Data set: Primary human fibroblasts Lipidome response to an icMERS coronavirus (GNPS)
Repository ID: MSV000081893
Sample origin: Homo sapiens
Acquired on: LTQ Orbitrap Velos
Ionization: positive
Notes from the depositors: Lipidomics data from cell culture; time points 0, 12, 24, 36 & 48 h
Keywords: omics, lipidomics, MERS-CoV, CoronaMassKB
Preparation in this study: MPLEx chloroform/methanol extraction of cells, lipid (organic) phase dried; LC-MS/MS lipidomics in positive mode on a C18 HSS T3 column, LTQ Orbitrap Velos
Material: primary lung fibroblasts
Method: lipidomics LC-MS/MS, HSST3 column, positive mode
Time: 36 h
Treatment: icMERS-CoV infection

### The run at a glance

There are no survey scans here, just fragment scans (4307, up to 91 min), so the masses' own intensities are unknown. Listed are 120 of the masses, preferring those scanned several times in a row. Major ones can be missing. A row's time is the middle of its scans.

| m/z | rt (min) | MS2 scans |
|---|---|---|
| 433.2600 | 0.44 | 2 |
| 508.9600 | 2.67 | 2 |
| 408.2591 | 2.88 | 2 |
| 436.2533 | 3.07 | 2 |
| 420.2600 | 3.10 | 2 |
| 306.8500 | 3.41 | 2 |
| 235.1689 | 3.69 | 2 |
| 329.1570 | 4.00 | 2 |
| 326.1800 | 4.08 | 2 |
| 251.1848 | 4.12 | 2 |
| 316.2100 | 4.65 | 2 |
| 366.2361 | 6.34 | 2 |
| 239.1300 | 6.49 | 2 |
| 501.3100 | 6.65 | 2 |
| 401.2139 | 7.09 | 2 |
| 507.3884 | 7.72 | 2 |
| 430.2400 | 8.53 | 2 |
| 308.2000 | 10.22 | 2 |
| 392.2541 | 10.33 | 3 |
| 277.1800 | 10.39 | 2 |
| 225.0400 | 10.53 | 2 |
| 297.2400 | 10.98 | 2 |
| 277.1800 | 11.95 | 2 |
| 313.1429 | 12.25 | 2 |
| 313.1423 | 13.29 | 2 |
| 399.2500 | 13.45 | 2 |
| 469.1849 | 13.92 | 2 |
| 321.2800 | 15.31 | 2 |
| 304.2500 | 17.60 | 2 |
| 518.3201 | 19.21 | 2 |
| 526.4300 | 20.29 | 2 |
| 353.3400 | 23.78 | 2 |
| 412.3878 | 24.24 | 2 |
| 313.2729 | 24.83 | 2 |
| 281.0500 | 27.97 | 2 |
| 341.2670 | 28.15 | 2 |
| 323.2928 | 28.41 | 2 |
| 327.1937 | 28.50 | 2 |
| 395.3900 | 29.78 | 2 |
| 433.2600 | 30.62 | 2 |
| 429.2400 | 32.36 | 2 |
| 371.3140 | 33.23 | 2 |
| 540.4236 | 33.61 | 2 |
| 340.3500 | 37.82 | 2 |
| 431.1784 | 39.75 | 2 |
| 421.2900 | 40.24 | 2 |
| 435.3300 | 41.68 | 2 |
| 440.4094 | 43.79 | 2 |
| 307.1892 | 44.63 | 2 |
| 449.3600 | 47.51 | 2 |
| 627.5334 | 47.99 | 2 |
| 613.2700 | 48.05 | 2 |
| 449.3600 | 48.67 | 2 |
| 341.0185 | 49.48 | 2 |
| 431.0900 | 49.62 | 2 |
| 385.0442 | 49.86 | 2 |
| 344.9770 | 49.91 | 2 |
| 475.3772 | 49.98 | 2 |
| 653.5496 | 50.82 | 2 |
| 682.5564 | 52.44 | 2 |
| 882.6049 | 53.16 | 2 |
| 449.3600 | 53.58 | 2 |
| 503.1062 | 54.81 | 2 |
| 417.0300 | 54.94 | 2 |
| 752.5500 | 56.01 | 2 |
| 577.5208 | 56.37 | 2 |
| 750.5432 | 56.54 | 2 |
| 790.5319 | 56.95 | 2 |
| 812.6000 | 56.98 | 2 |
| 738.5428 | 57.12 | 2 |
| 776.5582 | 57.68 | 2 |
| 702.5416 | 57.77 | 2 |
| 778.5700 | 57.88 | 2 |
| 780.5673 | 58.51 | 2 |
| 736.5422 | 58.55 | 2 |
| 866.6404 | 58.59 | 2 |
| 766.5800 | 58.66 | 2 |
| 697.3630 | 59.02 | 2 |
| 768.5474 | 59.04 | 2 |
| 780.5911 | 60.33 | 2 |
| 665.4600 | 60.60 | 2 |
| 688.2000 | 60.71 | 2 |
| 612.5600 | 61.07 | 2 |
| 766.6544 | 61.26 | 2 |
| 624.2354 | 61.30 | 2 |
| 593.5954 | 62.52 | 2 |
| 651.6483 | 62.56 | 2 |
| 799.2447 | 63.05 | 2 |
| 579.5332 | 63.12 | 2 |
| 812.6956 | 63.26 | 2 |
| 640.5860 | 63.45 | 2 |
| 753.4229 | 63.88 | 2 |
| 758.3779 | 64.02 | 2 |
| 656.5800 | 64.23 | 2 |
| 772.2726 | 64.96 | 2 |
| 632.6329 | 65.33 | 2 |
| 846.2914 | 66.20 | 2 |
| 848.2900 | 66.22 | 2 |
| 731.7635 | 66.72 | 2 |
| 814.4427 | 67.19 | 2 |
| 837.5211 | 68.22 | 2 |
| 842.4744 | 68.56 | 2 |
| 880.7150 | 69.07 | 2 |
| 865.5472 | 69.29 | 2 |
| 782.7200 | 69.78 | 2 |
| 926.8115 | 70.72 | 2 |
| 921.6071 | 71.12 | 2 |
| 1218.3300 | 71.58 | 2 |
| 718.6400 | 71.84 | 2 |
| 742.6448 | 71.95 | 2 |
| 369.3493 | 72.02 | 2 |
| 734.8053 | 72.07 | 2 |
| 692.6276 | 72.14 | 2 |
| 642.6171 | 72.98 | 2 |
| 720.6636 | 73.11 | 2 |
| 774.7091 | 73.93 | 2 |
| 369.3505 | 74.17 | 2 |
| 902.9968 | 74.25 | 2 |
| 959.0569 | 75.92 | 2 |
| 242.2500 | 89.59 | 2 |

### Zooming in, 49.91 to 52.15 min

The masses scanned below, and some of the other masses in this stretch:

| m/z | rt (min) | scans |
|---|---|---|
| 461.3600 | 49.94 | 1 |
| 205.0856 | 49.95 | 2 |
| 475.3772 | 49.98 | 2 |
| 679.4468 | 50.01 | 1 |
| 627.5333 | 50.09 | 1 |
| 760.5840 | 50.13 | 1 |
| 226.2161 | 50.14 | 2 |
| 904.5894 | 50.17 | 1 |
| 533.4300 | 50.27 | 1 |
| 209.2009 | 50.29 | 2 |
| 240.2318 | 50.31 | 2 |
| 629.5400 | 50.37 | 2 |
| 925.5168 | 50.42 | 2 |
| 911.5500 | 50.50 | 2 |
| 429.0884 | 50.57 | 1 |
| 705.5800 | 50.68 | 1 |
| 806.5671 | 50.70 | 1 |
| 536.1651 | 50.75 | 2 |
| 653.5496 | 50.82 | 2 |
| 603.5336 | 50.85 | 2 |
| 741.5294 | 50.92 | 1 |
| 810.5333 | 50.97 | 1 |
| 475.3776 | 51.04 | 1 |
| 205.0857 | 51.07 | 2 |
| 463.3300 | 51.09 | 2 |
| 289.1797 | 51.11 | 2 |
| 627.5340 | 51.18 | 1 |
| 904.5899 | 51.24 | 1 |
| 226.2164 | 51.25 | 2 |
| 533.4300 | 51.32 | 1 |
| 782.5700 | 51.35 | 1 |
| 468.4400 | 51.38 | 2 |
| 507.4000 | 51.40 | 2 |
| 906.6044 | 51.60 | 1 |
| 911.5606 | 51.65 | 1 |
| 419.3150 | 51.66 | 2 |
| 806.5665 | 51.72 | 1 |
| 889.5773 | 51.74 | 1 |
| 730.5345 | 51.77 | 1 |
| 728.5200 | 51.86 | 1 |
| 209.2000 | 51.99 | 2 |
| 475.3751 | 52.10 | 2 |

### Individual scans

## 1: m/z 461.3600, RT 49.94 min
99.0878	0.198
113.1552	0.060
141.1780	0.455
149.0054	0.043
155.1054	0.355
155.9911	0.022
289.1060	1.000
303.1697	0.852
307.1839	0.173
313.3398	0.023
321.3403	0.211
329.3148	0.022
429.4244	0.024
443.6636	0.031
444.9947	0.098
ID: Ion formula C29H49O4+; adduct and structure open. A better scan would help confirm this. Some main peaks are unassigned, so the spectrum may be mixed.

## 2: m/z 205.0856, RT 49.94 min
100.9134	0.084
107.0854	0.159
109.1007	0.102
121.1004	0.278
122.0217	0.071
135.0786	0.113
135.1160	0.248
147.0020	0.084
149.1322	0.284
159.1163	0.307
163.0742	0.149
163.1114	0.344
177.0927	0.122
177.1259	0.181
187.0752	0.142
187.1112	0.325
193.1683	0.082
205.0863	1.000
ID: Tentative composition C12H13O3+. The call may need more than this one scan.

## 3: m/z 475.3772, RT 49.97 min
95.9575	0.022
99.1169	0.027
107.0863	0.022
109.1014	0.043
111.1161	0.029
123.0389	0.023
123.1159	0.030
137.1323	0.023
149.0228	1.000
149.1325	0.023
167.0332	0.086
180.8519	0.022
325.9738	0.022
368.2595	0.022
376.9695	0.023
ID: C30H51O4+; most likely C30H50O4 as [M+H]+. No structure assigned. Confidence 0.94. Likely class: Benzene and substituted derivatives.
Peaks: 109.1014 C8H13+; 149.0228 C8H5O3+; 167.0332 C8H7O4+

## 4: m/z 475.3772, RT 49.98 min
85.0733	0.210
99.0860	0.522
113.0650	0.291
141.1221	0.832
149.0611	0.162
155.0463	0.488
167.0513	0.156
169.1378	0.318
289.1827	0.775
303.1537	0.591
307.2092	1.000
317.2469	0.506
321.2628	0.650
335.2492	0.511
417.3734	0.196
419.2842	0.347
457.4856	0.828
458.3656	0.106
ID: Ion formula C30H51O4+; adduct and structure open. A better scan would help confirm this. Some main peaks are unassigned, so the spectrum may be mixed.

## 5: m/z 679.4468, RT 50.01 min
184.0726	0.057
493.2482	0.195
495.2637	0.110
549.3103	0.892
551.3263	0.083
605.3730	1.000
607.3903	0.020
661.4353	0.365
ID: Losses from the precursor: H2O to 661.4353. Candidate ion formulas, none certain: C44H59N2O4+ 0.26. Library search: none.

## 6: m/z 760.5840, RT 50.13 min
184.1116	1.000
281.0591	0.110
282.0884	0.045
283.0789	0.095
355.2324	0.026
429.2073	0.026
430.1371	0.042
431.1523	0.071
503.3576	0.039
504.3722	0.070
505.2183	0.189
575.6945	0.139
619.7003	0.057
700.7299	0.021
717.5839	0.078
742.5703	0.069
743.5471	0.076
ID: Tentative composition C42H83NO8P+. Confidence 0.80.
Peaks: 184.1116 C13H14N+; 742.5703 C42H81NO7P+ loss of H2O

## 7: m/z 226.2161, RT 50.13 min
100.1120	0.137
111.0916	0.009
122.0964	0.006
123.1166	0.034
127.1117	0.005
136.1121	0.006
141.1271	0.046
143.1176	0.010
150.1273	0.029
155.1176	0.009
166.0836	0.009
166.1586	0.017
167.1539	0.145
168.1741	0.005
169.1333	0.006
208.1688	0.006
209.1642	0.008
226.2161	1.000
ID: Tentative composition C14H28NO+. The call may need more than this one scan. Confidence 0.76.
Peaks: 100.1120 C6H14N+; 122.0964 C8H12N+; 123.1166 C9H15+; 141.1271 C9H17O+ loss of C5H11N; 166.1586 C11H20N+ loss of C3H8O; 226.2161 precursor

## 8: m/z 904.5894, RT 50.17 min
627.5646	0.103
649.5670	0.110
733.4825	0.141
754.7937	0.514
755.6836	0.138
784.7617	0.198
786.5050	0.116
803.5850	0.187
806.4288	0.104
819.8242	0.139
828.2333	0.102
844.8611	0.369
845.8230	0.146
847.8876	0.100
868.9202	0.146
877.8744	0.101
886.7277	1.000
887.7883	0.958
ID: Tentative composition C47H87NO13P+. Some main peaks are unassigned, so the spectrum may be mixed.

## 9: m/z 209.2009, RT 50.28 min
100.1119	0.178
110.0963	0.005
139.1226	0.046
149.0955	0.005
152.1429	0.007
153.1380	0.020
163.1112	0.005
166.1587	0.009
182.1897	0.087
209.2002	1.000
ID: C13H25N2+; most likely C13H24N2 as [M+H]+. No structure assigned. Confidence 0.82.
Peaks: 100.1119 C6H14N+; 139.1226 C8H15N2+ loss of C5H10; 152.1429 C10H18N+ loss of C3H7N; 153.1380 C9H17N2+ loss of C4H8; 166.1587 C11H20N+ loss of C2H5N; 182.1897 C12H24N+ loss of HCN; 209.2002 precursor

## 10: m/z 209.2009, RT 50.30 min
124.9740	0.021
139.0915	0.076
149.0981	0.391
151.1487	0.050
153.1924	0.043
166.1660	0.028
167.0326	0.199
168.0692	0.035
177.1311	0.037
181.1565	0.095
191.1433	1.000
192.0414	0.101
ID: Ion formula C13H25N2+; adduct and structure open. A better scan would help confirm this. Some main peaks are unassigned, so the spectrum may be mixed.

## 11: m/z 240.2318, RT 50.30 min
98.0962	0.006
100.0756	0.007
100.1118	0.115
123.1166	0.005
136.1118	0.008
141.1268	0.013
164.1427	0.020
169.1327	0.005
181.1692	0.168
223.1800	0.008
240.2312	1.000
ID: Tentative composition C15H30NO+.

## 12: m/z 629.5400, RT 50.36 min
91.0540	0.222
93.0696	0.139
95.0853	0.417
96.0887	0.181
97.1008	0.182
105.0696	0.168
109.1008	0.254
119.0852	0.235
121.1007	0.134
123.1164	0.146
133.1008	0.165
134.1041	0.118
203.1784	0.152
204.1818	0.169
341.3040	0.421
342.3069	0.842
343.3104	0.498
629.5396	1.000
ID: Low-mass fragments fit 133.1008 C10H13+, 123.1164 C9H15+, 121.1007 C9H13+, 119.0852 C9H11+, 109.1008 C8H13+, 105.0696 C8H9+, 97.1008 C7H13+, 95.0853 C7H11+, 93.0696 C7H9+, 91.0540 C7H7+. Often a marker: 91.0540 (benzyl or tropylium); isomers are possible. No formula scored well. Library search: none.

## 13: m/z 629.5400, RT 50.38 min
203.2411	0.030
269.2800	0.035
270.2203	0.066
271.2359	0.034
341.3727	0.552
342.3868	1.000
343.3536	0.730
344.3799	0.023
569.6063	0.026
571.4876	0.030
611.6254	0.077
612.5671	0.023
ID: Tentative composition C41H71O4+. What was isolated is the M+2 isotope of that ion.

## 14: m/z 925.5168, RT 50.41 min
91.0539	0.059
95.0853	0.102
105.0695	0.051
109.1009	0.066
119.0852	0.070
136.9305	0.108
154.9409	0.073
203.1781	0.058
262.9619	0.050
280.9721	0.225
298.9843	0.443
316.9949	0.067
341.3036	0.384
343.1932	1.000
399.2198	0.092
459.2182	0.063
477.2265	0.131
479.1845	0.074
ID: Low-mass fragments fit 119.0852 C9H11+, 109.1009 C8H13+, 105.0695 C8H9+, 95.0853 C7H11+, 91.0539 C7H7+. No formula scored well. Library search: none.

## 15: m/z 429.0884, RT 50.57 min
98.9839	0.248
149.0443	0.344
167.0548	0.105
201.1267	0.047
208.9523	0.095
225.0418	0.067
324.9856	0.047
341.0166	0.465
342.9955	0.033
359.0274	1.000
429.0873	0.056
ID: Likely siloxane background ion. Confidence 0.95.

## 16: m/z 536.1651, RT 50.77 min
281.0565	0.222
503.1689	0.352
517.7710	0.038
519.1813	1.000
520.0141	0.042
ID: Likely siloxane background ion. A better scan would help confirm this. Confidence 0.93.

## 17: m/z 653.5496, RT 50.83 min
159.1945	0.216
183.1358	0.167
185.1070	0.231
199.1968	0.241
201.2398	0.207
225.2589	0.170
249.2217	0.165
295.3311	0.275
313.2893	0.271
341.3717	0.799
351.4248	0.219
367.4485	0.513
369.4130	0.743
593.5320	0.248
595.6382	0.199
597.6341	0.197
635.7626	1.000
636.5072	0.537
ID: Ion formula C43H73O4+; adduct and structure open. A better scan would help confirm this.

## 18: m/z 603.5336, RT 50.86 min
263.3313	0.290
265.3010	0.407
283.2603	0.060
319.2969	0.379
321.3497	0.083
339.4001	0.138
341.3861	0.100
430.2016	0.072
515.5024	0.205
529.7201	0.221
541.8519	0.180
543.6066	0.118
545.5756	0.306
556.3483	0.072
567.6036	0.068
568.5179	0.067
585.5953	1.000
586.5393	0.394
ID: Tentative composition C39H71O4+.

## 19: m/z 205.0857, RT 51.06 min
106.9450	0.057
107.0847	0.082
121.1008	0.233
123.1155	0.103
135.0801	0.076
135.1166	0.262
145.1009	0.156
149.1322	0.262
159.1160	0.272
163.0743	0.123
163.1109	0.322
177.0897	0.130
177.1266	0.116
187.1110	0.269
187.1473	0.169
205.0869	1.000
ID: Ion formula C12H13O3+; adduct and structure open. A better scan would help confirm this.

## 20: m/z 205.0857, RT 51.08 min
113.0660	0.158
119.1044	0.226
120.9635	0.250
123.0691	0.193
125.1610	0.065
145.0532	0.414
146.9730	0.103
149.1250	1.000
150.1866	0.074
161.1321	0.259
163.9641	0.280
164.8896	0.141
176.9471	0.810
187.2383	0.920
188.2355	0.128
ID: Ion formula C12H13O3+; adduct and structure open. A better scan would help confirm this. Some main peaks are unassigned, so the spectrum may be mixed.

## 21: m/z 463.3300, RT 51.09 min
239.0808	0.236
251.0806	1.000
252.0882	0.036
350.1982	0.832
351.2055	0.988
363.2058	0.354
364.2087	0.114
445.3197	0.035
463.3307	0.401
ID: Tentatively 1,4-bis(octylamino)anthracene-9,10-dione, CCCCCCCCNc1ccc(NCCCCCCCC)c2c1C(=O)c1ccccc1C2=O or a related isomer (C30H42N2O2, [M+H]+). Confidence 0.53.
Chance of each structure for C30H42N2O2 [M+H]+: 1,4-bis(octylamino)anthracene-9,10-dione, CCCCCCCCNc1ccc(NCCCCCCCC)c2c1C(=O)c1ccccc1C2=O 0.20; 1,4-bis(2-ethylhexylamino)anthracene-9,10-dione, CCCCC(CC)CNc1ccc(NCC(CC)CCCC)c2c1C(=O)c1ccccc1C2=O 0.20; not listed 0.60
Peaks: 239.0808 C14H11N2O2+; 251.0806 C15H11N2O2+; 351.2055 C22H27N2O2+; 363.2058 C23H27N2O2+; 463.3307 precursor

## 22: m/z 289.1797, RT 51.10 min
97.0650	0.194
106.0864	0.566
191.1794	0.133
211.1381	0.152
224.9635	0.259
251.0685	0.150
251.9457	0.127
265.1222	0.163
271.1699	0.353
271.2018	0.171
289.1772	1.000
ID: Tentative composition C18H25O3+.

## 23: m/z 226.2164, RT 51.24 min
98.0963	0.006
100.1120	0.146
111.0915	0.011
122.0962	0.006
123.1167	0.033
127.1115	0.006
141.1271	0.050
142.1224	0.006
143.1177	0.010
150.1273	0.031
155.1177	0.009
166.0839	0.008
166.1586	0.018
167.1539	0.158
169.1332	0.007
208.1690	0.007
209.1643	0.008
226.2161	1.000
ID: Tentative composition C14H28NO+. The call may need more than this one scan. Confidence 0.78.
Peaks: 100.1120 C6H14N+; 122.0962 C8H12N+; 123.1167 C9H15+; 141.1271 C9H17O+ loss of C5H11N; 166.1586 C11H20N+ loss of C3H8O; 226.2161 precursor

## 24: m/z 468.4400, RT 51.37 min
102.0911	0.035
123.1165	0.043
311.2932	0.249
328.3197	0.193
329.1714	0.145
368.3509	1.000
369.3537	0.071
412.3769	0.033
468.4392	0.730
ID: Tentative composition C29H58NO3+. Confidence 0.60.
Chance of each structure for C29H57NO3 [M+H]+: CCCCCCCCCCCCCCCCCC(=O)OCCN1C(C)(C)CC(O)CC1(C)C 0.46; not listed 0.54
Peaks: 123.1165 C9H15+; 311.2932 C20H39O2+; 328.3197 C20H42NO2+; 368.3509 C23H46NO2+; 468.4392 precursor

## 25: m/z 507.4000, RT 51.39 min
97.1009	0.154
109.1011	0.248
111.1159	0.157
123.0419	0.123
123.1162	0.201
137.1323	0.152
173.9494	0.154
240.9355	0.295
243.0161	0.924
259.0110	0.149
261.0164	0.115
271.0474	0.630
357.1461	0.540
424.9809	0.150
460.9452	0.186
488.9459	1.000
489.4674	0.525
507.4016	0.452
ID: Low-mass fragments fit 137.1323 C10H17+, 111.1159 C8H15+, 109.1011 C8H13+, 97.1009 C7H13+. No formula scored well. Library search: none.

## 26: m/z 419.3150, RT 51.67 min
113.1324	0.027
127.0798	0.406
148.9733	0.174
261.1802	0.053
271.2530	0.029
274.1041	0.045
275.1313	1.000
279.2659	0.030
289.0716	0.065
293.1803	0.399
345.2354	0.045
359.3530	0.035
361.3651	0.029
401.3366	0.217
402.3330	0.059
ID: Ion formula C26H43O4+; adduct and structure open. A better scan would help confirm this. Some main peaks are unassigned, so the spectrum may be mixed.

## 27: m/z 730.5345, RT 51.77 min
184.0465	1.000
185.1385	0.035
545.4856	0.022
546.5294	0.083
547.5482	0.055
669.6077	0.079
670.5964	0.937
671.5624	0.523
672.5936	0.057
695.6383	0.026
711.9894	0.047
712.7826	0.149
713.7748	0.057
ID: Ion formula C40H77NO8P+; adduct and structure open. Some main peaks are unassigned, so the spectrum may be mixed.

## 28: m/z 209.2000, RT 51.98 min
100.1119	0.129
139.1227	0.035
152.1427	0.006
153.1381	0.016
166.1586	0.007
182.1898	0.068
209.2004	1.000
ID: C13H25N2+; most likely C13H24N2 as [M+H]+. No structure assigned. Confidence 0.82.
Peaks: 100.1119 C6H14N+; 139.1227 C8H15N2+ loss of C5H10; 152.1427 C10H18N+ loss of C3H7N; 153.1381 C9H17N2+ loss of C4H8; 166.1586 C11H20N+ loss of C2H5N; 182.1898 C12H24N+ loss of HCN; 209.2004 precursor

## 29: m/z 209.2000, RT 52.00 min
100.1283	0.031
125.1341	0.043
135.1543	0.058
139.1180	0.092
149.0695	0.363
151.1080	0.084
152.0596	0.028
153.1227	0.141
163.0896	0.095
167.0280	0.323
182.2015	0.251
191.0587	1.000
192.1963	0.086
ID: Ion formula C13H25N2+; adduct and structure open. A better scan would help confirm this. Some main peaks are unassigned, so the spectrum may be mixed.

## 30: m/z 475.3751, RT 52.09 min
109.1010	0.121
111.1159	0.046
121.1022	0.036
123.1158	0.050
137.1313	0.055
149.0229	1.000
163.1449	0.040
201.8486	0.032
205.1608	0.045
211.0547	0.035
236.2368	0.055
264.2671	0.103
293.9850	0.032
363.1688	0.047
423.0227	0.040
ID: C30H51O4+; most likely C30H50O4 as [M+H]+. No structure assigned. Confidence 0.92. Likely class: Benzene and substituted derivatives.
Peaks: 109.1010 C8H13+; 111.1159 C8H15+; 123.1158 C9H15+; 137.1313 C10H17+; 149.0229 C8H5O3+

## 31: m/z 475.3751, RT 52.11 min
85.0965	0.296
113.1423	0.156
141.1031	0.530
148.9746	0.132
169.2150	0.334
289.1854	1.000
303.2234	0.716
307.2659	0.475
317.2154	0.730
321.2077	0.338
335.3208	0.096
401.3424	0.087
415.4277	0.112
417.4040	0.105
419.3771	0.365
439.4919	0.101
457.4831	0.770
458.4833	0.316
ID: Ion formula C30H51O4+; adduct and structure open. A better scan would help confirm this. Some main peaks are unassigned, so the spectrum may be mixed.

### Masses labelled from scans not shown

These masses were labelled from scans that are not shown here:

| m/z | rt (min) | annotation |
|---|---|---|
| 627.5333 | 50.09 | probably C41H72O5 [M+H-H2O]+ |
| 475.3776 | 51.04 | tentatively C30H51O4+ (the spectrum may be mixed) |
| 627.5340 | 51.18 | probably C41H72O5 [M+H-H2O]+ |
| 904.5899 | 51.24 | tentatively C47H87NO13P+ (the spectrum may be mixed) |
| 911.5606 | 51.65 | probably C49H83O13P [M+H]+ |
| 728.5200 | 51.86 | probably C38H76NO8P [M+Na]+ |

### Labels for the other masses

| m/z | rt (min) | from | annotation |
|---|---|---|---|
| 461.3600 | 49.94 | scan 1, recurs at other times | probably C29H49O4+ (the spectrum may be mixed) (perhaps background, or a peak's tail) |
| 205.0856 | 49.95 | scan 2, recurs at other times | tentatively C12H13O3+ (perhaps background, or a peak's tail) |
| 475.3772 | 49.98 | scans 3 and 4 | probably C30H50O4 [M+H]+ |
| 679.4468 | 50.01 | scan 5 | unknown |
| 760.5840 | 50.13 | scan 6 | tentatively C42H83NO8P+ |
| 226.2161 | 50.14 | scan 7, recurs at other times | tentatively C14H28NO+ (perhaps background, or a peak's tail) |
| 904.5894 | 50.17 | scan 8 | tentatively C47H87NO13P+ (the spectrum may be mixed) |
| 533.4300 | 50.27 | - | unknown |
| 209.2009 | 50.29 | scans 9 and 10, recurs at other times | probably C13H24N2 [M+H]+ (perhaps background, or a peak's tail) |
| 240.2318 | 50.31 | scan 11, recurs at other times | tentatively C15H30NO+ (perhaps background, or a peak's tail) |
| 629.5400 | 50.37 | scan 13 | perhaps an isotope peak of C41H71O4+ |
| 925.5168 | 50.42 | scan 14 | unknown |
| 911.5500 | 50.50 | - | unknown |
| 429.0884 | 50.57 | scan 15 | probably a siloxane background ion |
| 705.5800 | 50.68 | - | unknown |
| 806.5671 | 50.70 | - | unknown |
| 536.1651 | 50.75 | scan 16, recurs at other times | probably a siloxane background ion (perhaps background, or a peak's tail) |
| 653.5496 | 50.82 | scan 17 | probably C43H73O4+ |
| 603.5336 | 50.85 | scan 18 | tentatively C39H71O4+ |
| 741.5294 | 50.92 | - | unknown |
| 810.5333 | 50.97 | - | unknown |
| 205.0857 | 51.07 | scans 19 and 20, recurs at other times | probably C12H13O3+ (perhaps background, or a peak's tail) |
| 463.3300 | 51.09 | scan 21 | tentatively 1,4-bis(octylamino)anthracene-9,10-dione or an isomer, C30H42N2O2 [M+H]+, usually a lab contaminant |
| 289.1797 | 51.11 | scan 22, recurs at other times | tentatively C18H25O3+ (perhaps background, or a peak's tail) |
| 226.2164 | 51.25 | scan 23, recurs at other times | tentatively C14H28NO+ (perhaps background, or a peak's tail) |
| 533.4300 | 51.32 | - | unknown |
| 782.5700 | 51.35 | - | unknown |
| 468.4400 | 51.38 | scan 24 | tentatively C29H58NO3+ |
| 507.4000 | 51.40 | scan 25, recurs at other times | unknown (perhaps background, or a peak's tail) |
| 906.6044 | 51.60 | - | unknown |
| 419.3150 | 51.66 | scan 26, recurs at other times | probably C26H43O4+ (the spectrum may be mixed) (perhaps background, or a peak's tail) |
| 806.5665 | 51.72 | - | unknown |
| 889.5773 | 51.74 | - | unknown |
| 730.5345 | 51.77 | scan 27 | probably C40H77NO8P+ (the spectrum may be mixed) |
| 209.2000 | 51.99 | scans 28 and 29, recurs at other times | probably C13H24N2 [M+H]+ (perhaps background, or a peak's tail) |
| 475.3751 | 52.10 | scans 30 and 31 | probably C30H50O4 [M+H]+ |